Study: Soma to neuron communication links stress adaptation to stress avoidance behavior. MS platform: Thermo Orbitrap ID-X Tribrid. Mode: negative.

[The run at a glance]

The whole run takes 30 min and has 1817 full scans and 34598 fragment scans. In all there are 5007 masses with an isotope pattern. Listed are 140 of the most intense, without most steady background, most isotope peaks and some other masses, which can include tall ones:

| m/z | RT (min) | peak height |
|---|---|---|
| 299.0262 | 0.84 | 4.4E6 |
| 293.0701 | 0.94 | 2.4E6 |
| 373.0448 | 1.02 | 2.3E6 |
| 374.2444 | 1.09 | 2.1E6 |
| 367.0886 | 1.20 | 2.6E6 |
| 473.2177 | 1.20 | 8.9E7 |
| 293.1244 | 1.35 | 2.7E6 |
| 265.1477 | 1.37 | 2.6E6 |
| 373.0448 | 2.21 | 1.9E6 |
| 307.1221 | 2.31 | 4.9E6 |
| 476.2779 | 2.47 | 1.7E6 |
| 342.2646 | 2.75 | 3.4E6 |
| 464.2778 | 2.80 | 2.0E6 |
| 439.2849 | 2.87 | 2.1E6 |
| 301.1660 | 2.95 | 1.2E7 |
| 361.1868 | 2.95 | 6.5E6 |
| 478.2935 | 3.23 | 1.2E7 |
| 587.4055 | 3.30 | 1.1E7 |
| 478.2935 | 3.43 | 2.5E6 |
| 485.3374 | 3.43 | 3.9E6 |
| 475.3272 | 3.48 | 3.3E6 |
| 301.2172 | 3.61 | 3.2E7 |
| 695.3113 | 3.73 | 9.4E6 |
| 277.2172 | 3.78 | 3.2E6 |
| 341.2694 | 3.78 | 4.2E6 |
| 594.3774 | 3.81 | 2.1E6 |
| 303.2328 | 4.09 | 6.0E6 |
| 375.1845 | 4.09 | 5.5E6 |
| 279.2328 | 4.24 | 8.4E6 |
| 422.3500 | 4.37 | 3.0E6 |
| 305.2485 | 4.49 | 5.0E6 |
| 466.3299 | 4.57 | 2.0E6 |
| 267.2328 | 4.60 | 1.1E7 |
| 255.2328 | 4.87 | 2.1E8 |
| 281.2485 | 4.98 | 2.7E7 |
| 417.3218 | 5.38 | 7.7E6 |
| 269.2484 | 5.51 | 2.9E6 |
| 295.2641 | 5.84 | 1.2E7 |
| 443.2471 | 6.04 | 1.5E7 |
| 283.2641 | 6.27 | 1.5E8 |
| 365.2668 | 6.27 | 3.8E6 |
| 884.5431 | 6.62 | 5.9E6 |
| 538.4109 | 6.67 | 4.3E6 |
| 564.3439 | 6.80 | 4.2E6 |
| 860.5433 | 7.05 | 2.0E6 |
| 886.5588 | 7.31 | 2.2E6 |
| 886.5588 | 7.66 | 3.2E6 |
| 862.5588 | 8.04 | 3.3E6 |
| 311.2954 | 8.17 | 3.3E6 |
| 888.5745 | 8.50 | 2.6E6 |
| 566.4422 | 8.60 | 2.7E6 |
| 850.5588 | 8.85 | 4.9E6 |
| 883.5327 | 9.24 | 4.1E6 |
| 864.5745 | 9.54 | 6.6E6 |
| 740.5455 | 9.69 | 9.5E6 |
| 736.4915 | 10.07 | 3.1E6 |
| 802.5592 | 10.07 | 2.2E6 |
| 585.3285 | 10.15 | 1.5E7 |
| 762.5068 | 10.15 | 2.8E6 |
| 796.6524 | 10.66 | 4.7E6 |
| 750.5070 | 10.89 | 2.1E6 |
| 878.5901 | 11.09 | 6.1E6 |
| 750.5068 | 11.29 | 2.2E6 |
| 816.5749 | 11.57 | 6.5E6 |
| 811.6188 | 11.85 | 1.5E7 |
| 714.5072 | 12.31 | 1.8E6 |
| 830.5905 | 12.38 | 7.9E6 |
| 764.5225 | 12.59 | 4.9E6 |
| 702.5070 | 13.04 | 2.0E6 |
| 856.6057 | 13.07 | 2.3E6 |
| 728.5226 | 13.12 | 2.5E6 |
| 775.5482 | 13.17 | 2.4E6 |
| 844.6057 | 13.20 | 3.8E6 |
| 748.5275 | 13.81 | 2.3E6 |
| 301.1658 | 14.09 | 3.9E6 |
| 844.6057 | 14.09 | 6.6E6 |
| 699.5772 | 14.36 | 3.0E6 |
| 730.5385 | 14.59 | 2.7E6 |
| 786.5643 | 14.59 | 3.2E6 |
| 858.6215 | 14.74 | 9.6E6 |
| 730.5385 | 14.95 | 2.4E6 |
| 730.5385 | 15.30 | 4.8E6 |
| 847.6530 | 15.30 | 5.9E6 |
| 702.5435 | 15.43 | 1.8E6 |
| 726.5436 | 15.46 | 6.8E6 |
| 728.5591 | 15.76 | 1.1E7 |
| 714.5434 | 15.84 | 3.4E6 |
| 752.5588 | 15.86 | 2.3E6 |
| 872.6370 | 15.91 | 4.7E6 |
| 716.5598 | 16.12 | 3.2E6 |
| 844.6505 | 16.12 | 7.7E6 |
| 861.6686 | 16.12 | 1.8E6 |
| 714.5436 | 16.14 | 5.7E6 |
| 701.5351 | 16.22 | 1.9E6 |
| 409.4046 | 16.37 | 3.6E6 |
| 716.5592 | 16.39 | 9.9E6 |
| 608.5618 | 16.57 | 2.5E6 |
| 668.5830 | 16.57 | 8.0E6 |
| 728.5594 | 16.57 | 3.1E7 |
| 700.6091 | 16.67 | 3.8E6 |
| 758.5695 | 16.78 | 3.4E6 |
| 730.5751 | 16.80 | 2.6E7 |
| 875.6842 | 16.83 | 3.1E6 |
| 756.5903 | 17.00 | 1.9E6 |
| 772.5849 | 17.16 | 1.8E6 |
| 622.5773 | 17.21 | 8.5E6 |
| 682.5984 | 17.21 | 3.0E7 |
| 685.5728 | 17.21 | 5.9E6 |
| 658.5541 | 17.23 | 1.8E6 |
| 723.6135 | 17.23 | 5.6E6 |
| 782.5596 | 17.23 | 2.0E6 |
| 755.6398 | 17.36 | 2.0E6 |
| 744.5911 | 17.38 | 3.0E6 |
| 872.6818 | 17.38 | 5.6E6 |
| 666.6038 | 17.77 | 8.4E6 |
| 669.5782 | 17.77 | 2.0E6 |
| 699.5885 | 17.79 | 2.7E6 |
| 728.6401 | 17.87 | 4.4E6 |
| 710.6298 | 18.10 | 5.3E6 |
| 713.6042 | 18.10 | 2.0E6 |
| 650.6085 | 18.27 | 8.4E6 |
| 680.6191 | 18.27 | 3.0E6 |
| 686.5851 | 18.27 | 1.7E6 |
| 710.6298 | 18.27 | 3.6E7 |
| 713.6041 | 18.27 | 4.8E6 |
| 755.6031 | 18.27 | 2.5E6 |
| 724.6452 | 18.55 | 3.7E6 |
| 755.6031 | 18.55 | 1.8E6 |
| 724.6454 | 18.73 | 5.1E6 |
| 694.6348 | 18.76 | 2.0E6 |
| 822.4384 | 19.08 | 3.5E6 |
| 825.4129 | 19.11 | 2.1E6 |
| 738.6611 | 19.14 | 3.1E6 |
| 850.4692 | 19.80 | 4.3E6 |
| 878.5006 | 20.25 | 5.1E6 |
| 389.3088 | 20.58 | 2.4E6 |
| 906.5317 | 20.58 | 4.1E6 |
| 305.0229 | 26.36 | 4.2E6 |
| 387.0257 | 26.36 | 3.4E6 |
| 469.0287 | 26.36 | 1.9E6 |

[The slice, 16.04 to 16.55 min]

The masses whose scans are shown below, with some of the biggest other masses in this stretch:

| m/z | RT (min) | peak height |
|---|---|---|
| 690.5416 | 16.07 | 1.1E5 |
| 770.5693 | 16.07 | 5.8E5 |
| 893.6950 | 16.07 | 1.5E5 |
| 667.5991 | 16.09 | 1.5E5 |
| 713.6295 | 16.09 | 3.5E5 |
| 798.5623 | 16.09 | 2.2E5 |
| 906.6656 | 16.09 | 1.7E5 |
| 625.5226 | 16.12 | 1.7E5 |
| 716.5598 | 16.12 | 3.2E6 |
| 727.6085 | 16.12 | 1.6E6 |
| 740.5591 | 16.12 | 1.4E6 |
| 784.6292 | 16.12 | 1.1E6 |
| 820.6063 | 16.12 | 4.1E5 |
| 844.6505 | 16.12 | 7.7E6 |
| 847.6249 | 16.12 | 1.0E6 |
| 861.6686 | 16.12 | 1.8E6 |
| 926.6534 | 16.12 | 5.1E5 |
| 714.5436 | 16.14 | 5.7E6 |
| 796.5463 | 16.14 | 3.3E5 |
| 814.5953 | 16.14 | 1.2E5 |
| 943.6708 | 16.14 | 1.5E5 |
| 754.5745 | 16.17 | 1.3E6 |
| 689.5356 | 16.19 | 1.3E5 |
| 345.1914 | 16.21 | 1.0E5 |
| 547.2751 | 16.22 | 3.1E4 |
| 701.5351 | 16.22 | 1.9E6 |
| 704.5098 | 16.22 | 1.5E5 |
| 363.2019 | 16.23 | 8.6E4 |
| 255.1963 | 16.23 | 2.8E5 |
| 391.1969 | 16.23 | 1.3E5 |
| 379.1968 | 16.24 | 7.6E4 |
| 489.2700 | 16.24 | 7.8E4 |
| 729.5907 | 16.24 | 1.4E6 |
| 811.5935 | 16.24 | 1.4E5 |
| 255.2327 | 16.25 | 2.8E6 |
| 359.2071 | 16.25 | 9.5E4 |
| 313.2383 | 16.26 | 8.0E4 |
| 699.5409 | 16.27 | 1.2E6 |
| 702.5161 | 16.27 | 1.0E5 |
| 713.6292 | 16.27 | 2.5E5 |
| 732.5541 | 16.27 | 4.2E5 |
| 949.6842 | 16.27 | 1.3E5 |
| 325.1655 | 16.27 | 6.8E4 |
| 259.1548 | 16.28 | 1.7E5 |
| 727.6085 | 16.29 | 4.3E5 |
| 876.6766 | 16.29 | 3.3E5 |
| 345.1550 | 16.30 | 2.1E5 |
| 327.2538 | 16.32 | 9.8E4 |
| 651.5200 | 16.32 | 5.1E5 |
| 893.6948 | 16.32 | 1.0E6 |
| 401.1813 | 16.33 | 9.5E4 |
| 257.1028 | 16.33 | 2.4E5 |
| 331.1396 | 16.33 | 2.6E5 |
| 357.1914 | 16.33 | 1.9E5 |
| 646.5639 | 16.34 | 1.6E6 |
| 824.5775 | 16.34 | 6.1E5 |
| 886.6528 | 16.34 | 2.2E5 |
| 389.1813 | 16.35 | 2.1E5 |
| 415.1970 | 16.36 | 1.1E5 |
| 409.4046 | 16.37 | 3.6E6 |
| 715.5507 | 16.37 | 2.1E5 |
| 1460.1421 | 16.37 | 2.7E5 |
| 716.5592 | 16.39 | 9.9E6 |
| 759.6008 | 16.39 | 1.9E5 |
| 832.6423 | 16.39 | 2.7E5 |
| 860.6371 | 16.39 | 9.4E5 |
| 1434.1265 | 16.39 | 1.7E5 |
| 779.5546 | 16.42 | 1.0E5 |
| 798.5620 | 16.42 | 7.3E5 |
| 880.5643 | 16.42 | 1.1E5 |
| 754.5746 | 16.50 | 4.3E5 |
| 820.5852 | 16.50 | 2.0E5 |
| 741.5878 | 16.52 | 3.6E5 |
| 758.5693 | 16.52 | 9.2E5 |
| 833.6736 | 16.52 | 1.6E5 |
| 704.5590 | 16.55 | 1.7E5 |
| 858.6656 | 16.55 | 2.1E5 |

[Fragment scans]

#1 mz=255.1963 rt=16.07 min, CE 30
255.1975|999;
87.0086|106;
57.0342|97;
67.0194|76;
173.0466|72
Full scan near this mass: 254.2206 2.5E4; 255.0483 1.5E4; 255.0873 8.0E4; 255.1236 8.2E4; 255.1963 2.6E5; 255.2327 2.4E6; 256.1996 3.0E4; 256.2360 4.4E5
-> Ion formula C15H27O3-; adduct and structure open. Confidence 0.97.
Peak formulas, by exact mass: 255.1975 C15H27O3- precursor | 87.0086 C3H3O3- (loss of C12H24) | 67.0194 C4H3O- (loss of C11H24O2) | 57.0342 C3H5O- (loss of C12H22O2)

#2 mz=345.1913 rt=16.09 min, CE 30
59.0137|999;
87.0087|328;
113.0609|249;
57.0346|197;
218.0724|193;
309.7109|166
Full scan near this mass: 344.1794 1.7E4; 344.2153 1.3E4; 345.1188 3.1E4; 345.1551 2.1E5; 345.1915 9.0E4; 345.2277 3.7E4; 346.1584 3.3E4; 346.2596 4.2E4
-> Ion formula C17H29O7-; adduct and structure open. Confidence 0.98.
Peak formulas, by exact mass: 113.0609 C6H9O2- | 87.0087 C3H3O3- | 59.0137 C2H3O2- | 57.0346 C3H5O-

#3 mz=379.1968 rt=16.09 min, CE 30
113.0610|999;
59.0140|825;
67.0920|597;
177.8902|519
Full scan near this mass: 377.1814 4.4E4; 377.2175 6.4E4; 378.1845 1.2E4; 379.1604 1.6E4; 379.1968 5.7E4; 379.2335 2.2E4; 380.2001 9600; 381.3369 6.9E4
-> Ion formula C17H31O9-; adduct and structure open. Confidence 0.94.
Peak formulas, by exact mass: 113.0610 C6H9O2- | 59.0140 C2H3O2-

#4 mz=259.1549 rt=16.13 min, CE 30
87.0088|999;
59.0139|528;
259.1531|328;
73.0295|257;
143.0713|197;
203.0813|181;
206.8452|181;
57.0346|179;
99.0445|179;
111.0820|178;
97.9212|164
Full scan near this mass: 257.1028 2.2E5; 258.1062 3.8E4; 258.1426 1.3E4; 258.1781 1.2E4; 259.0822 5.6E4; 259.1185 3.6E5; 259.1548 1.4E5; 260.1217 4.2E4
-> Ion formula C13H23O5-; adduct and structure open. Confidence 1.00.
Peak formulas, by exact mass: 259.1531 C13H23O5- precursor | 143.0713 C7H11O3- (loss of C6H12O2) | 111.0820 C7H11O- (loss of C6H12O4) | 99.0445 C5H7O2- (loss of C8H16O3) | 87.0088 C3H3O3- (loss of C10H20O2) | 73.0295 C3H5O2- (loss of C10H18O3) | 59.0139 C2H3O2- | 57.0346 C3H5O-

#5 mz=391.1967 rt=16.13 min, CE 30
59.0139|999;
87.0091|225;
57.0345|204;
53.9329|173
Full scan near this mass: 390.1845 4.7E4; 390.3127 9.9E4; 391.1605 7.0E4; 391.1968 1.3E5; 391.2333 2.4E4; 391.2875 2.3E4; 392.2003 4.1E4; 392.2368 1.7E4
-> Ion formula C18H31O9-; adduct and structure open. Confidence 0.96.
Peak formulas, by exact mass: 87.0091 C3H3O3- | 59.0139 C2H3O2- | 57.0345 C3H5O-

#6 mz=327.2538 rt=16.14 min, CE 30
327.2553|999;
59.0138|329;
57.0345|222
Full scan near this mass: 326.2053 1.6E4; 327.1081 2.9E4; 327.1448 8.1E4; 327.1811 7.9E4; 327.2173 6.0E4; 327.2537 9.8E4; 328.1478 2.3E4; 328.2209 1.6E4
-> Ion formula C19H35O4-; adduct and structure open. Confidence 0.98.
Peak formulas, by exact mass: 327.2553 C19H35O4- precursor | 59.0138 C2H3O2- | 57.0345 C3H5O-

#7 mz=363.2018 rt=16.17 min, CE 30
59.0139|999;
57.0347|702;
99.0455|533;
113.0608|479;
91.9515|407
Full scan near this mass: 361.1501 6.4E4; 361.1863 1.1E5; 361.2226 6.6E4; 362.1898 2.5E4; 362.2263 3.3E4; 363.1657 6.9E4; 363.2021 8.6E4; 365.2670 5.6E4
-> Ion formula C17H31O8-; adduct and structure open. Confidence 0.94.
Peak formulas, by exact mass: 113.0608 C6H9O2- | 99.0455 C5H7O2- | 59.0139 C2H3O2- | 57.0347 C3H5O-

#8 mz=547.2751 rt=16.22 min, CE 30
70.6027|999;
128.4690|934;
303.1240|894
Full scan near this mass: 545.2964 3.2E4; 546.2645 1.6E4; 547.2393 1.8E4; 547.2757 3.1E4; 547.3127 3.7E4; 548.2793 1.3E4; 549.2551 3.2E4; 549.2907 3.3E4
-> Tentative composition C26H43O12-. Another ion of the same compound would help confirm this. Some main peaks are unassigned, so the spectrum may be mixed. The spectrum may be mixed.

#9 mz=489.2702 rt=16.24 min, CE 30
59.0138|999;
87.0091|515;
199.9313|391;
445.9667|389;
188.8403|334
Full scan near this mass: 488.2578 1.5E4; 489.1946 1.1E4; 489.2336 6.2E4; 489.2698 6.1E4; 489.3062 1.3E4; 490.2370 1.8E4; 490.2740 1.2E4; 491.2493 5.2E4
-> Tentative composition C24H41O10-. This scan alone may not settle the call. Confidence 0.85. The spectrum may be mixed.
Peak formulas, by exact mass: 87.0091 C3H3O3- | 59.0138 C2H3O2-

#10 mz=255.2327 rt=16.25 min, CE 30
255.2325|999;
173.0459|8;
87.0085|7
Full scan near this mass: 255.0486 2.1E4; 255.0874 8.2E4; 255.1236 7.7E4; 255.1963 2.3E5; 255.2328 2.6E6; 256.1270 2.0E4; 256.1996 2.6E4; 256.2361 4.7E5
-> Tentative composition C16H31O2-. This scan alone may not settle the call.

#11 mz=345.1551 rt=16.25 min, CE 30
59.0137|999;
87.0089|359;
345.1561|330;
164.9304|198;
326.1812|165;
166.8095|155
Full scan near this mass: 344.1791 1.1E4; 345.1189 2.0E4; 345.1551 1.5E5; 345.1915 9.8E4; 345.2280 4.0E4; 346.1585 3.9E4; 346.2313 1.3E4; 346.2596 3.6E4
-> Tentative composition C16H25O8-. Confidence 0.86. The spectrum may be mixed.
Peak formulas, by exact mass: 345.1561 C16H25O8- precursor | 87.0089 C3H3O3- | 59.0137 C2H3O2-

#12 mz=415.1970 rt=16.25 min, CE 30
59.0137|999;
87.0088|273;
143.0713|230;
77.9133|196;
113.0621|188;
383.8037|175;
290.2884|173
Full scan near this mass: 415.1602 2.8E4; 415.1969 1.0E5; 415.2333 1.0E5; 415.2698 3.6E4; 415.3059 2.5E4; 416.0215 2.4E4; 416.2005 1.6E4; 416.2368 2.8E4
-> Tentative composition C20H31O9-. Confidence 0.71. The spectrum may be mixed.
Peak formulas, by exact mass: 143.0713 C7H11O3- | 87.0088 C3H3O3- | 59.0137 C2H3O2-

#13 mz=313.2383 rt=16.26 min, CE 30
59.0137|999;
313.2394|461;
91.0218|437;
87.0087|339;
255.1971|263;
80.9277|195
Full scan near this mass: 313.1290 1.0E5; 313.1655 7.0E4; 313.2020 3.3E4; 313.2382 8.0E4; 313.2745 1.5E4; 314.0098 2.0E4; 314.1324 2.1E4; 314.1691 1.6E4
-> Ion formula C18H33O4-; adduct and structure open. Confidence 0.93.
Peak formulas, by exact mass: 313.2394 C18H33O4- precursor | 255.1971 C15H27O3- (loss of C3H6O) | 87.0087 C3H3O3- | 59.0137 C2H3O2-

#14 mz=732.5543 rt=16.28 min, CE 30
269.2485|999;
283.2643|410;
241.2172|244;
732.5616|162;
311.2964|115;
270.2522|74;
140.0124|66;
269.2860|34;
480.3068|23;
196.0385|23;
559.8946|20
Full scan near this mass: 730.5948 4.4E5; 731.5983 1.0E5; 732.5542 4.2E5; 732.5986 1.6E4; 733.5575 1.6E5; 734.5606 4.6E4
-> The fragments point to phosphatidylethanolamine: PE 17:0_18:0, C40H80NO8P, [M-H]-.
Peak formulas, by exact mass: 732.5616 C40H79NO8P- precursor | 311.2964 C20H39O2- | 283.2643 C18H35O2- | 269.2485 C17H33O2- | 241.2172 C15H29O2- | 140.0124 C2H7NO4P-

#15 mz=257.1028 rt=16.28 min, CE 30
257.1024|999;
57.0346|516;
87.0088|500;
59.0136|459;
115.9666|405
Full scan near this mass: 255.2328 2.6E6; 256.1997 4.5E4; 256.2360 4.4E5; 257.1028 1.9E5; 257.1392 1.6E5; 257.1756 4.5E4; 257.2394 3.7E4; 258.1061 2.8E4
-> Ion formula C12H17O6-; adduct and structure open. Confidence 0.94.
Peak formulas, by exact mass: 257.1024 C12H17O6- precursor | 87.0088 C3H3O3- (loss of C9H14O3) | 59.0136 C2H3O2- (loss of C10H14O4) | 57.0346 C3H5O-

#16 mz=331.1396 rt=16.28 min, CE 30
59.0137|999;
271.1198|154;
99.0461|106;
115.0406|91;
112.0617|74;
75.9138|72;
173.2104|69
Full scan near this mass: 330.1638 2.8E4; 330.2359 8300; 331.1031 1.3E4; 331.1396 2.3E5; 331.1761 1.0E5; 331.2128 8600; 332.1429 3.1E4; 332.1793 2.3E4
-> Ion formula C15H23O8-; adduct and structure open. Confidence 1.00.
Peak formulas, by exact mass: 115.0406 C5H7O3- | 99.0461 C5H7O2- | 59.0137 C2H3O2-

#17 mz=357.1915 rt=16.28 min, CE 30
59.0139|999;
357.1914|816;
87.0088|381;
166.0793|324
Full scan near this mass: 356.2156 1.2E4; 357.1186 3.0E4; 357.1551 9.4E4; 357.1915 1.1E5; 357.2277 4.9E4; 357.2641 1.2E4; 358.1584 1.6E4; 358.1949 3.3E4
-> Ion formula C18H29O7-; adduct and structure open. Confidence 0.95.
Peak formulas, by exact mass: 357.1914 C18H29O7- precursor | 166.0793 C13H10-• | 87.0088 C3H3O3- | 59.0139 C2H3O2-

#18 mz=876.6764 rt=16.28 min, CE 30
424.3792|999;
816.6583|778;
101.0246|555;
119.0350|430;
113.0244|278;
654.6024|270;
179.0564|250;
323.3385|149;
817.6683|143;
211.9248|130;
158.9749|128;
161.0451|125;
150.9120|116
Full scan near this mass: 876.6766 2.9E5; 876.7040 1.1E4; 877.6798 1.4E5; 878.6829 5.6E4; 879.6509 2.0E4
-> C48H94NO12-; most likely C46H91NO10 as [M+CH3COO]-. No structure assigned. Confidence 0.96.
Peak formulas, by exact mass: 816.6583 C46H90NO10- (loss of C2H4O2) | 654.6024 C40H80NO5- | 424.3792 C26H50NO3- | 179.0564 C6H11O6- | 161.0451 C6H9O5- | 119.0350 C4H7O4- | 113.0244 C5H5O3- | 101.0246 C4H5O3-

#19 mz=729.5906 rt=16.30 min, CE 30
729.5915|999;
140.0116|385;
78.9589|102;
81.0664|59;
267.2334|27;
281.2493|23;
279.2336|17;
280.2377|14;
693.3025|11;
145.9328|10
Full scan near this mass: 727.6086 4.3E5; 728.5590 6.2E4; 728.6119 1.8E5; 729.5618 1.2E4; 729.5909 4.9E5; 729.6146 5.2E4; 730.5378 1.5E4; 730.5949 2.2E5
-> [M-H]- of PE-Cer 39:1;O2, C41H83N2O6P. Confidence 0.96.
Peak formulas, by exact mass: 729.5915 C41H82N2O6P- precursor | 281.2493 C18H33O2- | 279.2336 C18H31O2- | 267.2334 C17H31O2- | 140.0116 C2H7NO4P- | 78.9589 O3P-

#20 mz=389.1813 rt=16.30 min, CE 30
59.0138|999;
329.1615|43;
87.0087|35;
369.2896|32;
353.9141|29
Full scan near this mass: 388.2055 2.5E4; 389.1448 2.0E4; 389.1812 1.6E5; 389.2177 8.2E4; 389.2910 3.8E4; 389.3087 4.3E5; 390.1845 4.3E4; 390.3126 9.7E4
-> Ion formula C18H29O9-; adduct and structure open. Confidence 0.97.
Peak formulas, by exact mass: 329.1615 C16H25O7- (loss of C2H4O2) | 59.0138 C2H3O2-

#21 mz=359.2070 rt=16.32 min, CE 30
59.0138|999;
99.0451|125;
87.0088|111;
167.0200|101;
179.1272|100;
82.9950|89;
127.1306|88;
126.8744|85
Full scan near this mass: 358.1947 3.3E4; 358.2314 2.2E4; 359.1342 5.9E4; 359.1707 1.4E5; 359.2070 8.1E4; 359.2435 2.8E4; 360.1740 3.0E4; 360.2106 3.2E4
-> Ion formula C18H31O7-; adduct and structure open. Confidence 0.98.
Peak formulas, by exact mass: 167.0200 C4H7O7- (loss of C14H24) | 99.0451 C5H7O2- | 87.0088 C3H3O3- | 59.0138 C2H3O2-

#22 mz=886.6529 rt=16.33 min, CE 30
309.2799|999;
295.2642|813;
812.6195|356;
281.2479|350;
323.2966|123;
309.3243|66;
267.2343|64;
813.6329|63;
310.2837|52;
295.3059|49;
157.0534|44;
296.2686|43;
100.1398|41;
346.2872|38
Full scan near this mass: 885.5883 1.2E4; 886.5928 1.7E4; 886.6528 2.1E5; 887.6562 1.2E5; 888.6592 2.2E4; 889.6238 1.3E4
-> PC 19:1_20:1, C47H90NO8P, [M+CH3COO]-; phosphatidylcholine by its class-specific fragments.
Peak formulas, by exact mass: 812.6195 C46H87NO8P- (loss of C3H6O2) | 309.2799 C20H37O2- | 295.2642 C19H35O2- | 281.2479 C18H33O2-

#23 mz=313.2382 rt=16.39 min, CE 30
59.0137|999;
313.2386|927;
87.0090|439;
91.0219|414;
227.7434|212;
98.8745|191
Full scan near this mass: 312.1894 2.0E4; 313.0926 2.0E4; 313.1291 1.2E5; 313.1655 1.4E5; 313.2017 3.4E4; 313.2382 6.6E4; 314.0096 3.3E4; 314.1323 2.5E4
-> Ion formula C18H33O4-; adduct and structure open. Confidence 0.91.
Peak formulas, by exact mass: 313.2386 C18H33O4- precursor | 87.0090 C3H3O3- | 59.0137 C2H3O2-

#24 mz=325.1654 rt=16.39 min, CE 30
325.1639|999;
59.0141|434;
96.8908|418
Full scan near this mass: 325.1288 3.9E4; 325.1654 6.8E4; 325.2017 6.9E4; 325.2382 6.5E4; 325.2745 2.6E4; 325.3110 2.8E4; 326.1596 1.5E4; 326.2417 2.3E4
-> Ion formula C17H25O6-; adduct and structure open. Another ion of the same compound would help confirm this. Confidence 0.94.
Peak formulas, by exact mass: 325.1639 C17H25O6- precursor | 59.0141 C2H3O2-

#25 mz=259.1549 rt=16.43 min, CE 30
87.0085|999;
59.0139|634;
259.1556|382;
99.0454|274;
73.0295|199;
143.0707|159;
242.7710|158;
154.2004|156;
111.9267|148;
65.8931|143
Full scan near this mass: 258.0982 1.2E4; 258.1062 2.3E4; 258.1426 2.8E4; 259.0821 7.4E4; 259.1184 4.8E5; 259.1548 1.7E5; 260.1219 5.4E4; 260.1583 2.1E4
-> Ion formula C13H23O5-; adduct and structure open. Confidence 1.00.
Peak formulas, by exact mass: 259.1556 C13H23O5- precursor | 143.0707 C7H11O3- (loss of C6H12O2) | 99.0454 C5H7O2- (loss of C8H16O3) | 87.0085 C3H3O3- (loss of C10H20O2) | 73.0295 C3H5O2- (loss of C10H18O3) | 59.0139 C2H3O2-

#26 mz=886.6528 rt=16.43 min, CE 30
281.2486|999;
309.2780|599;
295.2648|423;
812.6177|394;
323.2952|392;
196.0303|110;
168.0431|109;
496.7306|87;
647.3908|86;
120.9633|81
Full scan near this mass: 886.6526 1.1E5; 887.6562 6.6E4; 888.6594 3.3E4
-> PC 18:1_21:1, C47H90NO8P, [M+CH3COO]-; phosphatidylcholine by its class-specific fragments.
Peak formulas, by exact mass: 812.6177 C46H87NO8P- (loss of C3H6O2) | 323.2952 C21H39O2- | 295.2648 C19H35O2- | 281.2486 C18H33O2- | 196.0303 C9H9O3P-• | 168.0431 C4H11NO4P-

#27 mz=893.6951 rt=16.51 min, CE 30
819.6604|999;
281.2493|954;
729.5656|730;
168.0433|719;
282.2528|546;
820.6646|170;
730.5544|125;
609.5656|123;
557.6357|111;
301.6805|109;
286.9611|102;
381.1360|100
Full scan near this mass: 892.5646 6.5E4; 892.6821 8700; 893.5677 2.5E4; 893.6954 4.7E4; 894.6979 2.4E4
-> Tentatively the lipid SM 41:0;O4 (C46H95N2O8P, [M+CH3COO]-). This scan alone may not settle the call. Confidence 0.89.
Peak formulas, by exact mass: 819.6604 C45H92N2O8P- (loss of C3H6O2) | 729.5656 C38H82O10P- (loss of C10H16N2) | 281.2493 C18H33O2- | 168.0433 C4H11NO4P-

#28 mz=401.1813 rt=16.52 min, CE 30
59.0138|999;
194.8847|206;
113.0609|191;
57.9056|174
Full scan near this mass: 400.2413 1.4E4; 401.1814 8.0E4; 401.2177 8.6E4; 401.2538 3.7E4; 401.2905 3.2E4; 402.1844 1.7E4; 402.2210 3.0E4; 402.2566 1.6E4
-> Tentative composition C19H29O9-. Confidence 0.85. The spectrum may be mixed.
Peak formulas, by exact mass: 113.0609 C6H9O2- | 59.0138 C2H3O2-

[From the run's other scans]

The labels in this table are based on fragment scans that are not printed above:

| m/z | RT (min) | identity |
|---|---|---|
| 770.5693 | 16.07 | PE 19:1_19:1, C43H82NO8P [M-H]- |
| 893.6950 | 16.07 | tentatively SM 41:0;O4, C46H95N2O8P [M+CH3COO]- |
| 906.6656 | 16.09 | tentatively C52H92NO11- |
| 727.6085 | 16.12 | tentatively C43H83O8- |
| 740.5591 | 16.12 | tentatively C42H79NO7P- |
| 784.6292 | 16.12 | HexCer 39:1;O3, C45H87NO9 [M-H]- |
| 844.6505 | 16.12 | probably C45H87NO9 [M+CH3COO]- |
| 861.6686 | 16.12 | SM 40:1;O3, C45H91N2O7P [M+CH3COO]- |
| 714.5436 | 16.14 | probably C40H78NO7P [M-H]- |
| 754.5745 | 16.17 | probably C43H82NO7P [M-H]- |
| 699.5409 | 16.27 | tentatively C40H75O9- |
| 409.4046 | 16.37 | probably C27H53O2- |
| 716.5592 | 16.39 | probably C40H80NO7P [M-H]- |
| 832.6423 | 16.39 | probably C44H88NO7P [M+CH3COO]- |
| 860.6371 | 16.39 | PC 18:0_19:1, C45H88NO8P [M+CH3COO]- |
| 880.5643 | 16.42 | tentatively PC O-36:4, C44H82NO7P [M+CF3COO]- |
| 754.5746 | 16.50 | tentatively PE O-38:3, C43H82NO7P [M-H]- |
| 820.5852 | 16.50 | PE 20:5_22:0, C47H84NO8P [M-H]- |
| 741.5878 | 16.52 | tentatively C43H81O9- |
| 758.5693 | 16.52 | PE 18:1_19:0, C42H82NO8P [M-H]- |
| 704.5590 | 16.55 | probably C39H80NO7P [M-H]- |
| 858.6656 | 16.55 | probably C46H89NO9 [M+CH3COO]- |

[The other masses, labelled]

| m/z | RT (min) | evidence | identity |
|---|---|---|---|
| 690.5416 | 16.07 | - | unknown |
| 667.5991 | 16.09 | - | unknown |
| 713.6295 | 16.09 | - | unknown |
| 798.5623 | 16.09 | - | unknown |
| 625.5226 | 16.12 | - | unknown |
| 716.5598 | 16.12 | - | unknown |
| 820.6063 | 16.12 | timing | probably [M+Cl]- of the molecule that gives 784.6292 (HexCer 39:1;O3) |
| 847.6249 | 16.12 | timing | probably [M+NO3]- of the molecule that gives 784.6292 (HexCer 39:1;O3) |
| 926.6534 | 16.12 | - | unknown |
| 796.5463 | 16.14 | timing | probably [M-H+CH3COONa]- of the molecule that gives 714.5436 (C40H78NO7P) |
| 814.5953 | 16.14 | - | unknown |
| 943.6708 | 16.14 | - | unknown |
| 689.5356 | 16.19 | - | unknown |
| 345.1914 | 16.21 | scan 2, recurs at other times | C17H29O7- (perhaps background, or a peak's tail) |
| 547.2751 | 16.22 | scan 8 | tentatively C26H43O12- (the spectrum may be mixed) |
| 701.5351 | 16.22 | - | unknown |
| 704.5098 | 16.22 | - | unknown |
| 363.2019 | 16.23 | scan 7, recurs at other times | C17H31O8- (perhaps background, or a peak's tail) |
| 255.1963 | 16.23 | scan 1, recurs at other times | C15H27O3- (perhaps background, or a peak's tail) |
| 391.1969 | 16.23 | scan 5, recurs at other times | C18H31O9- (perhaps background, or a peak's tail) |
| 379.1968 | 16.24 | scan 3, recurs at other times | C17H31O9- (perhaps background, or a peak's tail) |
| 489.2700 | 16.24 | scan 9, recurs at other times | tentatively C24H41O10- (the spectrum may be mixed) (perhaps background, or a peak's tail) |
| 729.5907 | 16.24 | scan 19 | PE-Cer 39:1;O2, C41H83N2O6P [M-H]- |
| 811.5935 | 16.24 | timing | probably [M-H+CH3COONa]- of the molecule that gives 729.5907 (PE-Cer 39:1;O2) |
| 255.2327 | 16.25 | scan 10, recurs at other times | tentatively C16H31O2- (perhaps background, or a peak's tail) |
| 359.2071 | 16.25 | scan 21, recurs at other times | C18H31O7- (perhaps background, or a peak's tail) |
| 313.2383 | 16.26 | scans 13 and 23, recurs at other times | C18H33O4- (perhaps background, or a peak's tail) |
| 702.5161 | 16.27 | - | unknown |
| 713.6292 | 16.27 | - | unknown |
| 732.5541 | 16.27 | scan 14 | PE 17:0_18:0, C40H80NO8P [M-H]- |
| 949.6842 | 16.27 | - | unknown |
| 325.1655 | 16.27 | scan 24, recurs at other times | probably C17H25O6- (perhaps background, or a peak's tail) |
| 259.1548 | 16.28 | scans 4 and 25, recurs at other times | C13H23O5- (perhaps background, or a peak's tail) |
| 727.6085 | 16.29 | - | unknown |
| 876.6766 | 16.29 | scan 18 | probably C46H91NO10 [M+CH3COO]- |
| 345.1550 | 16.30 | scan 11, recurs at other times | tentatively C16H25O8- (the spectrum may be mixed) (perhaps background, or a peak's tail) |
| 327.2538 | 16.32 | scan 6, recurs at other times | C19H35O4- (perhaps background, or a peak's tail) |
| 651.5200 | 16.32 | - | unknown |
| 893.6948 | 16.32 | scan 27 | tentatively SM 41:0;O4, C46H95N2O8P [M+CH3COO]- |
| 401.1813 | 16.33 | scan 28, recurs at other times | tentatively C19H29O9- (the spectrum may be mixed) (perhaps background, or a peak's tail) |
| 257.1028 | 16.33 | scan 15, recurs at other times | C12H17O6- (perhaps background, or a peak's tail) |
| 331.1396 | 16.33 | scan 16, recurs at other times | C15H23O8- (perhaps background, or a peak's tail) |
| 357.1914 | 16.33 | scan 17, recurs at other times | C18H29O7- (perhaps background, or a peak's tail) |
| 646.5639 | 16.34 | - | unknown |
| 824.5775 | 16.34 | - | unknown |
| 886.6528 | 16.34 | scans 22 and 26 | PC 19:1_20:1, C47H90NO8P [M+CH3COO]- |
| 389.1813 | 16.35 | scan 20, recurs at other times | C18H29O9- (perhaps background, or a peak's tail) |
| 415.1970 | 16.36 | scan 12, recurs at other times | tentatively C20H31O9- (the spectrum may be mixed) (perhaps background, or a peak's tail) |
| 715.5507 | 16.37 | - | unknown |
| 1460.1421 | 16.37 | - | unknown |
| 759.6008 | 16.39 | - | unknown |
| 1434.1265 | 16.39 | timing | probably [2M-H]- of the molecule that gives 716.5592 (C40H80NO7P) |
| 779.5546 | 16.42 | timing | probably [M+NO3]- of the molecule that gives 716.5592 (C40H80NO7P) |
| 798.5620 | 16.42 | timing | probably [M-H+CH3COONa]- of the molecule that gives 716.5592 (C40H80NO7P) |
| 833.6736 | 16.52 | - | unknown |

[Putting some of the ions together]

- At 16.12 min, 3 masses probably come from one molecule, HexCer 39:1;O3 (C45H87NO9): 784.6292 [M-H]-, 820.6063 [M+Cl]- and 847.6249 [M+NO3]-.
- At 16.14 min, 2 masses probably come from one molecule, C40H78NO7P: 714.5436 [M-H]- and 796.5463 [M-H+CH3COONa]-.
- At 16.24 min, 2 masses probably come from one molecule, PE-Cer 39:1;O2 (C41H83N2O6P): 729.5907 [M-H]- and 811.5935 [M-H+CH3COONa]-.
- At 16.39 min, 4 masses probably come from one molecule, C40H80NO7P: 716.5592 [M-H]-, 779.5546 [M+NO3]-, 798.5620 [M-H+CH3COONa]- and 1434.1265 [2M-H]-.